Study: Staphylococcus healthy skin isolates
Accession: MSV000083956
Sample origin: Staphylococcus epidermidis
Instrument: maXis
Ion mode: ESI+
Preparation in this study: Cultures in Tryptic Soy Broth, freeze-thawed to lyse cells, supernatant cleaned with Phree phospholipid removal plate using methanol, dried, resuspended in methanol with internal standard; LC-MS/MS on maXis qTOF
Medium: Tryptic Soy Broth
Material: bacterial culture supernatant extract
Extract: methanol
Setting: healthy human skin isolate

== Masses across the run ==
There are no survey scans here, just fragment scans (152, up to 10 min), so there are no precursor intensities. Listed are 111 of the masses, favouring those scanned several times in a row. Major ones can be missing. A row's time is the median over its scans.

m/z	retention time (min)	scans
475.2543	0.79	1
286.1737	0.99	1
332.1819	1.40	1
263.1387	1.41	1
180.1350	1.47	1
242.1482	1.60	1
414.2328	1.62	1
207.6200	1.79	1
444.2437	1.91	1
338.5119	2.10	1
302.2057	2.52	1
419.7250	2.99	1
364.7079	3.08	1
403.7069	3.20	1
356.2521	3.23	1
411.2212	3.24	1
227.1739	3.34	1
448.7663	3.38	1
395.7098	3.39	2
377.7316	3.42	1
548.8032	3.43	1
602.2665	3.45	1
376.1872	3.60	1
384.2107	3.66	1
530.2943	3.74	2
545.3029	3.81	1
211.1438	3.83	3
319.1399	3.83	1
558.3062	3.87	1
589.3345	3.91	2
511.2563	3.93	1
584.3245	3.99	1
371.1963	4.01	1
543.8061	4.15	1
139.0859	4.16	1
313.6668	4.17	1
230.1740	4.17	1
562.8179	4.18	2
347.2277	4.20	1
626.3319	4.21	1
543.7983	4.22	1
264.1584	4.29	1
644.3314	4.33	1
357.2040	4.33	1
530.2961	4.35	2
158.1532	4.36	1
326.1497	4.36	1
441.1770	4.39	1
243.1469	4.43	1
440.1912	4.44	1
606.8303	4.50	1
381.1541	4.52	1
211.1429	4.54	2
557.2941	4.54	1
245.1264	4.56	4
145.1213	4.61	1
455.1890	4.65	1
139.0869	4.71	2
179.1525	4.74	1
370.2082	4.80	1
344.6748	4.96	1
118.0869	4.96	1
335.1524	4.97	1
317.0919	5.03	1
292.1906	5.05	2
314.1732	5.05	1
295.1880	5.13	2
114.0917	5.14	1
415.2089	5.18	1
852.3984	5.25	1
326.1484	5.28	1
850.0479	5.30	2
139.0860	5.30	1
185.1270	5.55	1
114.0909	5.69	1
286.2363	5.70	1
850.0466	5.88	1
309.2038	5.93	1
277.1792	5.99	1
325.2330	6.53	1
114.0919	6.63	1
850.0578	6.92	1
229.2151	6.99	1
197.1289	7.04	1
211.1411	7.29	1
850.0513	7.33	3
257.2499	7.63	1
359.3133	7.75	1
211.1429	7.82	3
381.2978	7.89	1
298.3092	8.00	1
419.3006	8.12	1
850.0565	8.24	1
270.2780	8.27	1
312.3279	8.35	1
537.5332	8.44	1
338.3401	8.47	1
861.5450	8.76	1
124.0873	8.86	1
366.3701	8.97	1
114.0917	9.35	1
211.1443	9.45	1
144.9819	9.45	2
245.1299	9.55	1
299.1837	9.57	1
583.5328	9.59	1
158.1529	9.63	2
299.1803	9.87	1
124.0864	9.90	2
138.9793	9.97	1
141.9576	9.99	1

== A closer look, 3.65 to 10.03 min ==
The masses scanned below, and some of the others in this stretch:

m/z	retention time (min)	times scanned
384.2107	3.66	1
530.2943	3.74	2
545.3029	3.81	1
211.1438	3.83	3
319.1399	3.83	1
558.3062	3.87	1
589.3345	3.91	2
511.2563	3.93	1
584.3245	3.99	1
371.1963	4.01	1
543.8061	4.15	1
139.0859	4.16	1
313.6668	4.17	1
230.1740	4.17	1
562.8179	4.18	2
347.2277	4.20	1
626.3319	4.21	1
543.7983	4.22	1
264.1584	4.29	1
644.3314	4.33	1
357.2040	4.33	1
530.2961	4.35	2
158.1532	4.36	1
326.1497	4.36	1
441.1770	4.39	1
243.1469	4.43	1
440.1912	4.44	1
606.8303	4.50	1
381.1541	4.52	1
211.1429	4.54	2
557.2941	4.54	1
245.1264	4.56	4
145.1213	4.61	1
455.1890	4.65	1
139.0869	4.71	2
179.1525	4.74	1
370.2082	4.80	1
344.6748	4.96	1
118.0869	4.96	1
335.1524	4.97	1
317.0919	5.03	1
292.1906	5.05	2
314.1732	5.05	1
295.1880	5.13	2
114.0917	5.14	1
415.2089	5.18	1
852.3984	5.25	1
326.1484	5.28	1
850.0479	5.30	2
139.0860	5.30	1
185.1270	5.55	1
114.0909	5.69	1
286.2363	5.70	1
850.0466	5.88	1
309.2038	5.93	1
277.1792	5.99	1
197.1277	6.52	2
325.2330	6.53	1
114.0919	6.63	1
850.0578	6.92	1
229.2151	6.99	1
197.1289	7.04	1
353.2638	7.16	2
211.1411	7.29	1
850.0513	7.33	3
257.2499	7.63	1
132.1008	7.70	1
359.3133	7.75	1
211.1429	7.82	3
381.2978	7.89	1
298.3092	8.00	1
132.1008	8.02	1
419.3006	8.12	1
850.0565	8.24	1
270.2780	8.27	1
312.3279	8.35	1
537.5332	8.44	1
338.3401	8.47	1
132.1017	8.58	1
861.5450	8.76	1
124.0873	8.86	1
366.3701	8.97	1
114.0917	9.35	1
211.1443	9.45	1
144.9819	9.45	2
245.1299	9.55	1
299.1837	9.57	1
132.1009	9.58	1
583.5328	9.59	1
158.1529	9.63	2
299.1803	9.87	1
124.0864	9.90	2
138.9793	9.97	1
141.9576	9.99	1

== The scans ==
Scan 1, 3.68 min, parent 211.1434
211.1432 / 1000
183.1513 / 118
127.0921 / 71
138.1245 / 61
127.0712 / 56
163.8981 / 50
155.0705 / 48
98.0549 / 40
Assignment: Best ion formula, uncertain: C11H19N2O2+.

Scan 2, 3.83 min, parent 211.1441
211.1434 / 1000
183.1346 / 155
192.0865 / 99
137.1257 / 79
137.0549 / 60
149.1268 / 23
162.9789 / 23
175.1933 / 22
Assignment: Best ion formula, uncertain: C11H19N2O2+. A better scan would help confirm this.

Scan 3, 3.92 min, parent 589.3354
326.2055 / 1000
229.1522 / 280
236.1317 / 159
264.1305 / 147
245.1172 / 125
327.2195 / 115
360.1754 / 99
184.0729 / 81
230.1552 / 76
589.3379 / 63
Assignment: Likely formula C29H44N6O7 ([M+H]+, ion C29H45N6O7+). A better scan would help confirm this. Confidence 0.80.
Assigned peaks:
589.3379: C29H45N6O7+ precursor
360.1754: C15H26N3O7+
264.1305: C8H18N5O5+
229.1522: C11H21N2O3+

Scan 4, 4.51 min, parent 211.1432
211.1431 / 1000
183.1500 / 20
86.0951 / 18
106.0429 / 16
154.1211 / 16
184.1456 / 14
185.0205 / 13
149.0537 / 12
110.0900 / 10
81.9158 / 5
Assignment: Likely formula C11H18N2O2 ([M+H]+, ion C11H19N2O2+). Confidence 0.74.
Possible structures for C11H18N2O2 [M+H]+ (probability):
Cyclo(proline-leucine), CC(C)CC1NC(=O)C2CCCN2C1=O (35%)
something else (65%)
Assigned peaks:
211.1431: C11H19N2O2+ precursor
183.1500: C10H19N2O+ (CO lost)
154.1211: C9H16NO+ (C2H3NO lost)
86.0951: C5H12N+ (C6H7NO2 lost)

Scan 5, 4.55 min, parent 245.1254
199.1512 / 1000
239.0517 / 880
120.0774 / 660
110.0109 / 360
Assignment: Best ion formula, uncertain: C14H17N2O2+. A better scan would help confirm this.

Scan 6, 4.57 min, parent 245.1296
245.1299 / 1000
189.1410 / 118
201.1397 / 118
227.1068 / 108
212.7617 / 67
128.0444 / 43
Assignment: Best ion formula, uncertain: C14H17N2O2+. A better scan would help confirm this.

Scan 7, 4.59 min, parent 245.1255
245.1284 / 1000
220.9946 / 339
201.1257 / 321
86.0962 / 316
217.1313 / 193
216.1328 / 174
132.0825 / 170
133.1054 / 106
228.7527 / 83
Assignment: Best ion formula, uncertain: C14H17N2O2+. A better scan would help confirm this.

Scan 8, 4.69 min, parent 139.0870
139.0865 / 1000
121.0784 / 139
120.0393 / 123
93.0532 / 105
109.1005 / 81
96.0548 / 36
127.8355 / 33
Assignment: Composition C7H11N2O+; not identified further. A better scan would help confirm this.

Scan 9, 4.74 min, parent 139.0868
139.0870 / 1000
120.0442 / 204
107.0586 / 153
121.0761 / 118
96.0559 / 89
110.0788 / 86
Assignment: Best ion formula, uncertain: C7H11N2O+. Confidence 0.58.
Possible structures for C7H10N2O [M+H]+ (probability):
N-(4-methyl-3-methylidene-4H-pyridin-2-yl)hydroxylamine, C=C1C(NO)=NC=CC1C (14%)
1-hydroxy-2,6-dimethylpyridin-4-imine, Cc1cc(=N)cc(C)n1O (3%)
N-[(Z)-(1-methyl-2-pyridinylidene)methyl]hydroxylamine, CN1C=CC=CC1=CNO (3%)
something else (80%)
Assigned peaks:
139.0870: C7H11N2O+ precursor
121.0761: C7H9N2+ (H2O lost)
107.0586: C6H7N2+ (CH4O lost)

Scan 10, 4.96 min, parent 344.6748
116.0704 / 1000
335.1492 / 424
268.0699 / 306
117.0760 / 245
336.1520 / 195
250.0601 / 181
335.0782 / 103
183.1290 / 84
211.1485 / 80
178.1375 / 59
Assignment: Fragments with one fitting formula: 116.0704 C5H10NO2+.

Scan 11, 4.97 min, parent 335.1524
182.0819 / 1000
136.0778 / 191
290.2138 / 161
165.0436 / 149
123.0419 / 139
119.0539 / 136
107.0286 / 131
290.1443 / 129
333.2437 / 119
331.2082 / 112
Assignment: Candidate ion formulas, none certain: C16H23N4O2S+, score 0.10.

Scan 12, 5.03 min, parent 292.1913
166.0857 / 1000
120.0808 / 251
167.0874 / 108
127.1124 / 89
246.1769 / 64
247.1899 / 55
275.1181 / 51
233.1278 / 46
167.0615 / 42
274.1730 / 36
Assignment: Likely formula C17H25NO3 ([M+H]+, ion C17H26NO3+). A better scan would help confirm this. Confidence 0.92.
Possible structures for C17H25NO3 [M+H]+ (probability):
Phe-C8:0, CCCCCCCC(=O)NC(Cc1ccccc1)C(=O)O (17%)
something else (83%)
Assigned peaks:
166.0857: C9H12NO2+ (C8H14O lost)
127.1124: C8H15O+ (C9H11NO2 lost)
120.0808: C8H10N+ (C9H16O3 lost)

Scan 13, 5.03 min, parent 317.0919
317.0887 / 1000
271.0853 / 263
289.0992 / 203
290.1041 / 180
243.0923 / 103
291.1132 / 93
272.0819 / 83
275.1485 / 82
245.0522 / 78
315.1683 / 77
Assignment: Composition C19H13N2O3+; not identified further. A better scan would help confirm this.

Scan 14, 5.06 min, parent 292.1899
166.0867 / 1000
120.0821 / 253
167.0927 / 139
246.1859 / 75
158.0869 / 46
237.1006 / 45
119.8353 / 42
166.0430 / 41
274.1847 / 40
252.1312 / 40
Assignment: [M+H]+ of C17H25NO3; best candidate, uncertain: Phe-C8:0, CCCCCCCC(=O)NC(Cc1ccccc1)C(=O)O. Confidence 0.53.
Possible structures for C17H25NO3 [M+H]+ (probability):
Phe-C8:0, CCCCCCCC(=O)NC(Cc1ccccc1)C(=O)O (53%)
something else (47%)
Assigned peaks:
246.1859: C16H24NO+ (CH2O2 lost)
166.0867: C9H12NO2+ (C8H14O lost)
120.0821: C8H10N+ (C9H16O3 lost)

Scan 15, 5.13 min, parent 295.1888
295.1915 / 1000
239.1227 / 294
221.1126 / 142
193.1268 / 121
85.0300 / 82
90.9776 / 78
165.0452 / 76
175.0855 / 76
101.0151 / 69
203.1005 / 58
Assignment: Best ion formula, uncertain: C17H27O4+.

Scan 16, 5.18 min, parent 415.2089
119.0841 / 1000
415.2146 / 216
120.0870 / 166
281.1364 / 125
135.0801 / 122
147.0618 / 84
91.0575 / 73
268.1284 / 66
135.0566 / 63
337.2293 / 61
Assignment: Best ion formula, uncertain: C24H31O6+. Confidence 0.60.
Assigned peaks:
415.2146: C24H31O6+ precursor
281.1364: C15H21O5+ (C9H10O lost)
135.0801: C9H11O+
119.0841: C9H11+

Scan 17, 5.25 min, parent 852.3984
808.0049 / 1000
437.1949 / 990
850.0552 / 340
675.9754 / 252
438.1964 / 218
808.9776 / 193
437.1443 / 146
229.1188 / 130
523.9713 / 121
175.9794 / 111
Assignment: Best ion formula, uncertain: C48H60NaO12+. The selected precursor is its M+1 isotope peak.

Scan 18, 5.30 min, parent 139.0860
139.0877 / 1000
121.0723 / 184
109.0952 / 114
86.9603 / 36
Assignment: Best ion formula, uncertain: C7H11N2O+.

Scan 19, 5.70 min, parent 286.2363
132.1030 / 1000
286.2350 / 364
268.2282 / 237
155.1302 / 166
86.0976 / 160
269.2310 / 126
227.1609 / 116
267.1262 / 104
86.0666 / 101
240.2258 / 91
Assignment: Likely formula C16H31NO3 ([M+H]+, ion C16H32NO3+). Confidence 0.84.
Assigned peaks:
286.2350: C16H32NO3+ precursor
268.2282: C16H30NO2+ (H2O lost)
132.1030: C6H14NO2+ (C10H18O lost)
86.0976: C5H12N+

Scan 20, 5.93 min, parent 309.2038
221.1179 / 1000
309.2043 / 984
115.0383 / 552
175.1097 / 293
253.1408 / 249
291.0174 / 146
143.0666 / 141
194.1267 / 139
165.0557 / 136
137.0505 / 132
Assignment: Best ion formula, uncertain: C18H29O4+. A better scan would help confirm this. Confidence 0.77.
Assigned peaks:
309.2043: C18H29O4+ precursor
253.1408: C14H21O4+ (C4H8 lost)
221.1179: C13H17O3+ (C5H12O lost)
175.1097: C12H15O+ (C6H14O3 lost)
165.0557: C9H9O3+ (C9H20O lost)
115.0383: C5H7O3+ (C13H22O lost)

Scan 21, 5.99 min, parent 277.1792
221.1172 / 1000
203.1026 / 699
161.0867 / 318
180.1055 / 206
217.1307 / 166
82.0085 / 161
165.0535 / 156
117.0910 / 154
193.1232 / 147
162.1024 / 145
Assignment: Composition C17H25O3+; not identified further. A better scan would help confirm this. Some main peaks are unassigned, so the spectrum may be mixed.

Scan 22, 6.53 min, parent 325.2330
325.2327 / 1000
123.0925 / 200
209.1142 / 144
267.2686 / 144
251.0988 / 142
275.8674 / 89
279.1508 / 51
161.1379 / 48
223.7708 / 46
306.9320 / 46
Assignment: Composition C17H34NaO4+; not identified further. This ion alone may not settle the call.

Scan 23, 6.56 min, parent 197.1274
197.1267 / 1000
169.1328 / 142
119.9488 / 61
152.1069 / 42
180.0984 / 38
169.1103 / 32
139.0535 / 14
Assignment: Best ion formula, uncertain: C10H17N2O2+. Confidence 0.87.
Possible structures for C10H16N2O2 [M+H]+ (probability):
3-methyl-6-(3-methylbutylidene)piperazine-2,5-dione, CC(C)CC=C1NC(=O)C(C)NC1=O (12%)
CC(C)CC1C(=O)NC2CCC(=O)N21 (5%)
5-ethyl-2-methylidene-5-(oxolan-2-yl)imidazolidin-4-one, C=C1NC(=O)C(CC)(C2CCCO2)N1 (4%)
6-(2-methylpropyl)-4,7-diazaspiro[2.5]octane-5,8-dione, CC(C)CC1NC(=O)C2(CC2)NC1=O (3%)
something else (76%)
Assigned peaks:
197.1267: C10H17N2O2+ precursor
169.1328: C9H17N2O+ (CO lost)
152.1069: C9H14NO+ (CH3NO lost)

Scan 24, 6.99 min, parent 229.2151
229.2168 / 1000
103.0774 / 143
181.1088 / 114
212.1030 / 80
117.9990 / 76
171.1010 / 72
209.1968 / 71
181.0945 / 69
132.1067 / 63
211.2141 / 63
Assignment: Composition C14H29O2+; not identified further. A better scan would help confirm this.

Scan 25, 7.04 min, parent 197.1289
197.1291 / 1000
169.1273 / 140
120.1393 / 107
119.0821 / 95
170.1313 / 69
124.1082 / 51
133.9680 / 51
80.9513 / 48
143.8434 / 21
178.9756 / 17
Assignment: Best ion formula, uncertain: C10H17N2O2+. A better scan would help confirm this.

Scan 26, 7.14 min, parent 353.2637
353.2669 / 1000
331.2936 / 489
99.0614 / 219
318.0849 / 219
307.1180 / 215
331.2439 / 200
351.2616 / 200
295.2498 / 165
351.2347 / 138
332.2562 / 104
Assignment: Best ion formula, uncertain: C19H38NaO4+. This ion alone may not settle the call. Some main peaks are unassigned, so the spectrum may be mixed.

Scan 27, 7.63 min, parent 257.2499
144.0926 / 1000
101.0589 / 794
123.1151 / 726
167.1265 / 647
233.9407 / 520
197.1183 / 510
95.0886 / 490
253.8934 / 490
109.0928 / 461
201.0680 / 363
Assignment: Best ion formula, uncertain: C16H33O2+. A better scan would help confirm this.

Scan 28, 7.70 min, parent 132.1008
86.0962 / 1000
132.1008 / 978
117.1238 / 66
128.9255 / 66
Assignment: Likely formula C6H13NO2 ([M+H]+, ion C6H14NO2+). Confidence 0.87. Likely class: Carboxylic acids and derivatives.
Assigned peaks:
132.1008: C6H14NO2+ precursor
86.0962: C5H12N+ (CH2O2 lost)

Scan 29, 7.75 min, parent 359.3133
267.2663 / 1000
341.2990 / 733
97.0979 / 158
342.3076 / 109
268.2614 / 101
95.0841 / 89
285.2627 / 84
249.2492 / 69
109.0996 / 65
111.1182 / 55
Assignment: Composition C21H43O4+; not identified further. A better scan would help confirm this.

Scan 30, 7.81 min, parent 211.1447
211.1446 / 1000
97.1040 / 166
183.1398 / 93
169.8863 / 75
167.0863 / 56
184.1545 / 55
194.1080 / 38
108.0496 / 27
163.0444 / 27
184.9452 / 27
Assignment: Best ion formula, uncertain: C11H19N2O2+. A better scan would help confirm this.

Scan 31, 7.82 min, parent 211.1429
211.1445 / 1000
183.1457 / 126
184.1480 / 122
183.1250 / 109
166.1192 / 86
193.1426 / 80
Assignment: Likely formula C11H18N2O2 ([M+H]+, ion C11H19N2O2+).

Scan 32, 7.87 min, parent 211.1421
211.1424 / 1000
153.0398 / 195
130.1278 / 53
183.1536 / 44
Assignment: Composition C11H19N2O2+; not identified further. A better scan would help confirm this.

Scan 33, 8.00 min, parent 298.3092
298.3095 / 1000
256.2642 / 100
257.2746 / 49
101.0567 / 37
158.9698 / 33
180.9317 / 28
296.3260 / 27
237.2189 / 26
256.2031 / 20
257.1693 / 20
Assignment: Best ion formula, uncertain: C19H40NO+.

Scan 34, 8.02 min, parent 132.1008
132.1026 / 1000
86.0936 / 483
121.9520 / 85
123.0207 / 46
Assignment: Best ion formula, uncertain: C6H14NO2+.

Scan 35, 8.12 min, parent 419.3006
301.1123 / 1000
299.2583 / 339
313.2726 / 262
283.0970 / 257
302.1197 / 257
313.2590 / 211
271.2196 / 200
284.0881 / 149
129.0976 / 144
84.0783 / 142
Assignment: No confident match or formula.

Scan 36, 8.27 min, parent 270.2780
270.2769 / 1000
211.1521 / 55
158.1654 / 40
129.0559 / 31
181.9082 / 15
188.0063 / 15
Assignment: Best ion formula, uncertain: C17H36NO+. A better scan would help confirm this.

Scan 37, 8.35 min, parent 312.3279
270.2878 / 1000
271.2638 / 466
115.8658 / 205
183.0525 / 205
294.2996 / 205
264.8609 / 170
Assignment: Best ion formula, uncertain: C20H42NO+. A better scan would help confirm this.

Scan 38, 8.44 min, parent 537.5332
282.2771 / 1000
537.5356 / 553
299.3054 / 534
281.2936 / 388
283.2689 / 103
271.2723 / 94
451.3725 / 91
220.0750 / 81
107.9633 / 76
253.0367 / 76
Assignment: Best ion formula, uncertain: C34H69N2O2+. Confidence 0.65.
Possible structures for C34H68N2O2 [M+H]+ (probability):
N-[2-(hexadecanoylamino)ethyl]hexadecanamide, CCCCCCCCCCCCCCCC(=O)NCCNC(=O)CCCCCCCCCCCCCCC (38%)
2-hexyl-N-[2-(2-hexyldecanoylamino)ethyl]decanamide, CCCCCCCCC(CCCCCC)C(=O)NCCNC(=O)C(CCCCCC)CCCCCCCC (12%)
something else (50%)
Assigned peaks:
537.5356: C34H69N2O2+ precursor
299.3054: C18H39N2O+
282.2771: C18H36NO+
281.2936: C18H37N2+
271.2723: C16H35N2O+

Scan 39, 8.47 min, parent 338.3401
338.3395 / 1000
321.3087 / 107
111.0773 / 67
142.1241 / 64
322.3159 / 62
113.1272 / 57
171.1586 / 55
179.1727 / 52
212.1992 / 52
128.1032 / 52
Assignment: Best ion formula, uncertain: C22H44NO+.

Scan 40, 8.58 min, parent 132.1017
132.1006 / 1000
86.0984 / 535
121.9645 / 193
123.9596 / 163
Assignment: Composition C6H14NO2+; not identified further.

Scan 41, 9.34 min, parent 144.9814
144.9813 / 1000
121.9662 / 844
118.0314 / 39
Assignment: Best ion formula, uncertain: C5H2N2NaS+. A better scan would help confirm this.

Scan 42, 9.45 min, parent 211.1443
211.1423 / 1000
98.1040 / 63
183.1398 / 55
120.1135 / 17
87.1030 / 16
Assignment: Best ion formula, uncertain: C11H19N2O2+. A better scan would help confirm this.

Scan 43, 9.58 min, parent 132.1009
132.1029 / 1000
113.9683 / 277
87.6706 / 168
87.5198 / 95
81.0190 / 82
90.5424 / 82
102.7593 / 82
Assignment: Best ion formula, uncertain: C6H14NO2+. A better scan would help confirm this.

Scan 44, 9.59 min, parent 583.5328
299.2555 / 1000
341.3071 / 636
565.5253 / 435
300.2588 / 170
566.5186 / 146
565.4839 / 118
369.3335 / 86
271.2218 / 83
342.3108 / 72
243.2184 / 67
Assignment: Best ion formula, uncertain: C36H71O5+. Confidence 0.58.
Assigned peaks:
369.3335: C23H45O3+
341.3071: C21H41O3+
299.2555: C18H35O3+

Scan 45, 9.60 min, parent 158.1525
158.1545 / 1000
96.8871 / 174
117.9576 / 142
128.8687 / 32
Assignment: Best ion formula, uncertain: C9H20NO+. A better scan would help confirm this.

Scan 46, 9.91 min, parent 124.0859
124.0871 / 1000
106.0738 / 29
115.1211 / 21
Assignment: Best ion formula, uncertain: C6H10N3+. A better scan would help confirm this.

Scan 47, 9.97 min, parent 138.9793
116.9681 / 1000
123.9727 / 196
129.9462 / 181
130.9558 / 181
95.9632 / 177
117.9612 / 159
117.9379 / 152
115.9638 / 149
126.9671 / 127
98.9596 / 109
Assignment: Likely inorganic or metal-containing ion. A better scan would help confirm this. Confidence 0.70.

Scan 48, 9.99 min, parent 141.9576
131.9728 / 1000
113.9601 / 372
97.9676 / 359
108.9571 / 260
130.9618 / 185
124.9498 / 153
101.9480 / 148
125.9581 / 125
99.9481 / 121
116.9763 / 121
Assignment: Likely inorganic or metal-containing ion. A better scan would help confirm this. Confidence 0.78.

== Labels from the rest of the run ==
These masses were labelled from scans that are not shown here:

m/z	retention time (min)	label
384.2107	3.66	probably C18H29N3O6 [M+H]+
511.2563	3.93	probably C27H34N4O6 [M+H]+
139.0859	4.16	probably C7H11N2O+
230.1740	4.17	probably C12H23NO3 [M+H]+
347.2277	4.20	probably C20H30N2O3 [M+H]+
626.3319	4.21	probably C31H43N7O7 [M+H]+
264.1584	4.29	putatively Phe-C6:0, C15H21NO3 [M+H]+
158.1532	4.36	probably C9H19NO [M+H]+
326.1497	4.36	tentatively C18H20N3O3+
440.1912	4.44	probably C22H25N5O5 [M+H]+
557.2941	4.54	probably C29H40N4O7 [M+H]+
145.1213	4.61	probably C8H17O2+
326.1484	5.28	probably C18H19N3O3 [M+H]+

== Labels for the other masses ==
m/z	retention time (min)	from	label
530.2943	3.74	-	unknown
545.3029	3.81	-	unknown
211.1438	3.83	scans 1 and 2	tentatively C11H19N2O2+
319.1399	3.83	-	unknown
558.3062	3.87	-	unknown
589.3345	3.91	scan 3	probably C29H44N6O7 [M+H]+
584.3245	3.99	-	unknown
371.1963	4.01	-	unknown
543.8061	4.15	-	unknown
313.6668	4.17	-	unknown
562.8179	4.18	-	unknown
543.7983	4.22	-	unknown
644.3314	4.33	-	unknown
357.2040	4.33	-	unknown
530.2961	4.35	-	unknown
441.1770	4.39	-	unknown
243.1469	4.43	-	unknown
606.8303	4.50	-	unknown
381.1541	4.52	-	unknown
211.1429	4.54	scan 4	probably C11H18N2O2 [M+H]+
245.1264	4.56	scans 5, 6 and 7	tentatively C14H17N2O2+
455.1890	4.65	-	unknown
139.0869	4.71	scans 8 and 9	probably C7H11N2O+
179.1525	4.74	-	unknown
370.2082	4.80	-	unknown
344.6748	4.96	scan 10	unknown
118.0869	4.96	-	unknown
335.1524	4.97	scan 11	unknown
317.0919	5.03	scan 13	probably C19H13N2O3+
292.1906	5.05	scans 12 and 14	tentatively Phe-C8:0, C17H25NO3 [M+H]+
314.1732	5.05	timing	probably [M+Na]+ of the molecule that gives 292.1906 (tentatively Phe-C8:0)
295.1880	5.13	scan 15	tentatively C17H27O4+
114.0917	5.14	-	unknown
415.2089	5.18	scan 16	tentatively C24H31O6+
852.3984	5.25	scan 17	perhaps an isotope peak of C48H60NaO12+
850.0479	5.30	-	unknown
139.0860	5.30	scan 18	tentatively C7H11N2O+
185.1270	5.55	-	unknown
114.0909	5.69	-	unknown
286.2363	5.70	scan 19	probably C16H31NO3 [M+H]+
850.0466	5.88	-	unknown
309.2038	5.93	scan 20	tentatively C18H29O4+
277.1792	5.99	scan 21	probably C17H25O3+ (the spectrum may be mixed)
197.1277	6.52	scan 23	tentatively C10H17N2O2+
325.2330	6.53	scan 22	probably C17H34NaO4+
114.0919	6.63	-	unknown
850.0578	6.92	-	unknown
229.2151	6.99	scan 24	probably C14H29O2+
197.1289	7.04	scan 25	tentatively C10H17N2O2+
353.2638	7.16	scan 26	tentatively C19H38NaO4+ (the spectrum may be mixed)
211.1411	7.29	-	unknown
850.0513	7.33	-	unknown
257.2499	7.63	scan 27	tentatively C16H33O2+
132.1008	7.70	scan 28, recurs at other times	probably C6H13NO2 [M+H]+ (perhaps background, or a peak's tail)
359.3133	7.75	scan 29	probably C21H43O4+
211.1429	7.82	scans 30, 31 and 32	probably C11H18N2O2 [M+H]+
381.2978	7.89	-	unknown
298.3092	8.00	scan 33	tentatively C19H40NO+
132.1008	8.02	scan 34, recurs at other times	tentatively C6H14NO2+ (perhaps background, or a peak's tail)
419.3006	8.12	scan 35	unknown
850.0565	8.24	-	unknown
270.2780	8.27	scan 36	tentatively C17H36NO+
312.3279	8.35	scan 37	tentatively C20H42NO+
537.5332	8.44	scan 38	tentatively C34H69N2O2+
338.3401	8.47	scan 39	tentatively C22H44NO+
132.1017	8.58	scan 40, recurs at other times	probably C6H14NO2+ (perhaps background, or a peak's tail)
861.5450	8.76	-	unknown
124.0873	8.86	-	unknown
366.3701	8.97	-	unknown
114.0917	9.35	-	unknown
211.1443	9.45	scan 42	tentatively C11H19N2O2+
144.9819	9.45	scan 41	tentatively C5H2N2NaS+
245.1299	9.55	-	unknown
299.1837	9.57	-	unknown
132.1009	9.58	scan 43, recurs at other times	tentatively C6H14NO2+ (perhaps background, or a peak's tail)
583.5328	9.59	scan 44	tentatively C36H71O5+
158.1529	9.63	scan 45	tentatively C9H20NO+
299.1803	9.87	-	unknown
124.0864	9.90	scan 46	tentatively C6H10N3+
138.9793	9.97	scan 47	probably an inorganic or metal-containing ion
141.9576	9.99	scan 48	probably an inorganic or metal-containing ion

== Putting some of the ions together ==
- At 5.05 min, 2 masses probably come from one molecule, tentatively Phe-C8:0 (C17H25NO3): 292.1906 [M+H]+ and 314.1732 [M+Na]+.